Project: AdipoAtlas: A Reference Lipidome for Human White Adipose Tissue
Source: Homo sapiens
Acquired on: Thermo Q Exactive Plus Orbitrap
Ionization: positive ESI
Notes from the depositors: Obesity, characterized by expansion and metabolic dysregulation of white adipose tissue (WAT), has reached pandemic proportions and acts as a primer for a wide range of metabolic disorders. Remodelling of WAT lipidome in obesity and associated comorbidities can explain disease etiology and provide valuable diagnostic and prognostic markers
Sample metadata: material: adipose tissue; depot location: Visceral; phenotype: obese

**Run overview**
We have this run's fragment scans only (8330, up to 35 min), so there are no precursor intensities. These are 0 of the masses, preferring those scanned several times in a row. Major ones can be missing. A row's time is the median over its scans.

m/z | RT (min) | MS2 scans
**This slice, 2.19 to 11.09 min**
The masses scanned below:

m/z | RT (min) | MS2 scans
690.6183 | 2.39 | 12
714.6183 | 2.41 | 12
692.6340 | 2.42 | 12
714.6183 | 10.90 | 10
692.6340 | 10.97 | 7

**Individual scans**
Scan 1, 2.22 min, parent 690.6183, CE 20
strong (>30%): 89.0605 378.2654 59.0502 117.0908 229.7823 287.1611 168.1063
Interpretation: Ion formula probably C47H80NO2+. A better scan would help confirm this.
Structure candidates for C47H76O2 [M+NH4]+, most likely first:
  CCC=CCC=CCC=CCC=CCCCCCC(=O)OC1CCC2(C)C(=CCC3C2CCC2(C)C(C(C)CCC(C)C(C)C)CCC32)C1, p=23%
  SE 29:1/18:4, CCC=CCC=CCC=CCC=CCCCCC(=O)OC1CCC2(C)C(=CCC3C2CCC2(C)C(C(C)CCC(CC)C(C)C)CCC32)C1, p=8%
  something else, p=69%
Annotated peaks:
  m/z 117.0908 C6H13O2+
  m/z 59.0502 C3H7O+

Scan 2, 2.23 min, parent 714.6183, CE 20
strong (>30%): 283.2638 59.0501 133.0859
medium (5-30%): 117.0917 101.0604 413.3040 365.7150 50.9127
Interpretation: Ion formula probably C47H81NNaO2+. This ion alone may not settle the call.
Annotated peaks:
  m/z 283.2638 C18H35O2+
  m/z 117.0917 C6H13O2+
  m/z 101.0604 C5H9O2+
  m/z 59.0501 C3H7O+

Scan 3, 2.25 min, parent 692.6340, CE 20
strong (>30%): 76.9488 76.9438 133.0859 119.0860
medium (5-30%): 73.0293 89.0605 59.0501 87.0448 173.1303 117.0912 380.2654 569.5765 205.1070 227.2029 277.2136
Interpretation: Ion formula probably C47H82NO2+.

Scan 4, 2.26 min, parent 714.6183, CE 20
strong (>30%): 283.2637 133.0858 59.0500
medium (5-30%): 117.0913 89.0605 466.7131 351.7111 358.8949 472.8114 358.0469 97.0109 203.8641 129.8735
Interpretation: Ion formula probably C47H81NNaO2+. This ion alone may not settle the call.
Annotated peaks:
  m/z 283.2637 C18H35O2+
  m/z 117.0913 C6H13O2+
  m/z 59.0500 C3H7O+

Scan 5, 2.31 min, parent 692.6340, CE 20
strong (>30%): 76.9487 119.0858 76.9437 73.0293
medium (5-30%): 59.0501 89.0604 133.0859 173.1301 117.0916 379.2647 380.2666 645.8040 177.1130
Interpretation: Ion formula probably C47H82NO2+.

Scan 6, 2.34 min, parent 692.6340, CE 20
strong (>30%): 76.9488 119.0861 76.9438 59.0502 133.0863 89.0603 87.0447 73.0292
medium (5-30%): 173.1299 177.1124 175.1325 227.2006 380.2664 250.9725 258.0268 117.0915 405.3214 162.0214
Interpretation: Ion formula probably C47H82NO2+.

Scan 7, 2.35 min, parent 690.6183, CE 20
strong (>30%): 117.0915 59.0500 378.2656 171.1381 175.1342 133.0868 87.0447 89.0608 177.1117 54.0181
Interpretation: Ion formula probably C47H80NO2+.
Annotated peaks:
  m/z 171.1381 C10H19O2+
  m/z 117.0915 C6H13O2+
  m/z 87.0447 C4H7O2+
  m/z 59.0500 C3H7O+

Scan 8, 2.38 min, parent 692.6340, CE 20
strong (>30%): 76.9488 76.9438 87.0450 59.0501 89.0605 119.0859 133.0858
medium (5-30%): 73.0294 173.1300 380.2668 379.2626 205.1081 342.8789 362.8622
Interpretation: Ion formula probably C47H82NO2+.

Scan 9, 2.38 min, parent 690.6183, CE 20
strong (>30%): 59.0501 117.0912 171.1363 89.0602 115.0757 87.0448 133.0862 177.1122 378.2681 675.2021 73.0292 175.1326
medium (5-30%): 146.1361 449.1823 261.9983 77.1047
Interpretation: Ion formula probably C47H80NO2+.
Structure candidates for C47H76O2 [M+NH4]+, most likely first:
  CCC=CCC=CCC=CCC=CCCCCCC(=O)OC1CCC2(C)C(=CCC3C2CCC2(C)C(C(C)CCC(C)C(C)C)CCC32)C1, p=18%
  SE 29:1/18:4, CCC=CCC=CCC=CCC=CCCCCC(=O)OC1CCC2(C)C(=CCC3C2CCC2(C)C(C(C)CCC(CC)C(C)C)CCC32)C1, p=8%
  something else, p=74%
Annotated peaks:
  m/z 171.1363 C10H19O2+
  m/z 117.0912 C6H13O2+
  m/z 115.0757 C6H11O2+
  m/z 87.0448 C4H7O2+
  m/z 73.0292 C3H5O2+
  m/z 59.0501 C3H7O+

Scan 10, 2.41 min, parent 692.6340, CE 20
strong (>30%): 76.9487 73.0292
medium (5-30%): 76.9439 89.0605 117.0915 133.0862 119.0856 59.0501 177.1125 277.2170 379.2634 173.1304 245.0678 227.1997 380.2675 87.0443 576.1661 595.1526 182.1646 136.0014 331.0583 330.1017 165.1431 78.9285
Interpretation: Ion formula probably C47H82NO2+.

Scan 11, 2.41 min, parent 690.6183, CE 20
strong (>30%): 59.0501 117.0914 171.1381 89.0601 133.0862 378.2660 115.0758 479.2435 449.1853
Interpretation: Ion formula probably C47H80NO2+.
Structure candidates for C47H76O2 [M+NH4]+, most likely first:
  CCC=CCC=CCC=CCC=CCCCCCC(=O)OC1CCC2(C)C(=CCC3C2CCC2(C)C(C(C)CCC(C)C(C)C)CCC32)C1, p=18%
  SE 29:1/18:4, CCC=CCC=CCC=CCC=CCCCCC(=O)OC1CCC2(C)C(=CCC3C2CCC2(C)C(C(C)CCC(CC)C(C)C)CCC32)C1, p=8%
  something else, p=74%
Annotated peaks:
  m/z 171.1381 C10H19O2+
  m/z 117.0914 C6H13O2+
  m/z 115.0758 C6H11O2+
  m/z 59.0501 C3H7O+

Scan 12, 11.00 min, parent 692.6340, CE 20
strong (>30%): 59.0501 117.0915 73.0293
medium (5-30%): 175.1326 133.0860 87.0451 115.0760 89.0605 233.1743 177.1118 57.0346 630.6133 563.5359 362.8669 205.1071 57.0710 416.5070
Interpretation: Ion formula probably C47H82NO2+.
Structure candidates for C47H78O2 [M+NH4]+, most likely first:
  CCCCCC=CCC=CCC=CCCCCC(=O)OC1CCC2(C)C(=CCC3C2CCC2(C)C(C(C)CCC(CC)C(C)C)CCC32)C1, p=6%
  CCCCCC=CCC=CCC=CCC=CCCCC(=O)OC1CCC2(C)C(CCC3C2CCC2(C)C(C(C)CCCC(C)C)CCC32)C1, p=5%
  something else, p=89%
Annotated peaks:
  m/z 117.0915 C6H13O2+
  m/z 115.0760 C6H11O2+
  m/z 87.0451 C4H7O2+
  m/z 73.0293 C3H5O2+
  m/z 59.0501 C3H7O+
  m/z 57.0710 C4H9+
  m/z 57.0346 C3H5O+

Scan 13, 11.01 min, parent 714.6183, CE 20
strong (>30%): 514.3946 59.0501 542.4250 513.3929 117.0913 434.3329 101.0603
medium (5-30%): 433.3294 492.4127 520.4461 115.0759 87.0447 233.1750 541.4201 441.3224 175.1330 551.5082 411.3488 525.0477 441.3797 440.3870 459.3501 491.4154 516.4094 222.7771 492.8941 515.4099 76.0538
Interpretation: Ion formula probably C47H81NNaO2+. This ion alone may not settle the call.
Annotated peaks:
  m/z 492.4127 C32H55NNaO+
  m/z 117.0913 C6H13O2+
  m/z 115.0759 C6H11O2+
  m/z 101.0603 C5H9O2+
  m/z 87.0447 C4H7O2+
  m/z 59.0501 C3H7O+

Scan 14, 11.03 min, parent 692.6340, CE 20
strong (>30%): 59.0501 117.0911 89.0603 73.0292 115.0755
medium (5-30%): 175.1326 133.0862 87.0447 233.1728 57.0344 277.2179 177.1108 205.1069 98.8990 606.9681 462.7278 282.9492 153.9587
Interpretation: Ion formula probably C47H82NO2+.
Structure candidates for C47H78O2 [M+NH4]+, most likely first:
  CCCCCC=CCC=CCC=CCCCCC(=O)OC1CCC2(C)C(=CCC3C2CCC2(C)C(C(C)CCC(CC)C(C)C)CCC32)C1, p=6%
  CCCCCC=CCC=CCC=CCC=CCCCC(=O)OC1CCC2(C)C(CCC3C2CCC2(C)C(C(C)CCCC(C)C)CCC32)C1, p=5%
  something else, p=89%
Annotated peaks:
  m/z 277.2179 C18H29O2+
  m/z 117.0911 C6H13O2+
  m/z 115.0755 C6H11O2+
  m/z 87.0447 C4H7O2+
  m/z 73.0292 C3H5O2+
  m/z 59.0501 C3H7O+
  m/z 57.0344 C3H5O+

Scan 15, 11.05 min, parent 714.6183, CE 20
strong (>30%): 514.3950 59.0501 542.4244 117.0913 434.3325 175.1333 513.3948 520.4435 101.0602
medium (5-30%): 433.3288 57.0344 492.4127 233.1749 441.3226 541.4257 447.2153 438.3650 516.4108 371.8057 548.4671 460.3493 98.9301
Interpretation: Ion formula probably C47H81NNaO2+. This ion alone may not settle the call.

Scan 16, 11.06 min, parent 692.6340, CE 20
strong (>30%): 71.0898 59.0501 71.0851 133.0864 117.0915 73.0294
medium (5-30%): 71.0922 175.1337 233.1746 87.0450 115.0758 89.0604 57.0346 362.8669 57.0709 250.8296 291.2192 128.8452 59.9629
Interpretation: Ion formula probably C47H82NO2+. A better scan would help confirm this.
Annotated peaks:
  m/z 117.0915 C6H13O2+
  m/z 115.0758 C6H11O2+
  m/z 87.0450 C4H7O2+
  m/z 73.0294 C3H5O2+
  m/z 71.0851 C5H11+
  m/z 59.0501 C3H7O+
  m/z 57.0709 C4H9+
  m/z 57.0346 C3H5O+

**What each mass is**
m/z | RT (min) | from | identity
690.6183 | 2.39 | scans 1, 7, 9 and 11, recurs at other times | tentatively C47H80NO2+ (perhaps background, or a peak's tail)
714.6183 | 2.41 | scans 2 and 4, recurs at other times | tentatively C47H81NNaO2+ (perhaps background, or a peak's tail)
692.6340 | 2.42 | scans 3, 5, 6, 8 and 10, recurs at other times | tentatively C47H82NO2+ (perhaps background, or a peak's tail)
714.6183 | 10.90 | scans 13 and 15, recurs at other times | tentatively C47H81NNaO2+ (perhaps background, or a peak's tail)
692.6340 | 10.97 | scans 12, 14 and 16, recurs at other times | tentatively C47H82NO2+ (perhaps background, or a peak's tail)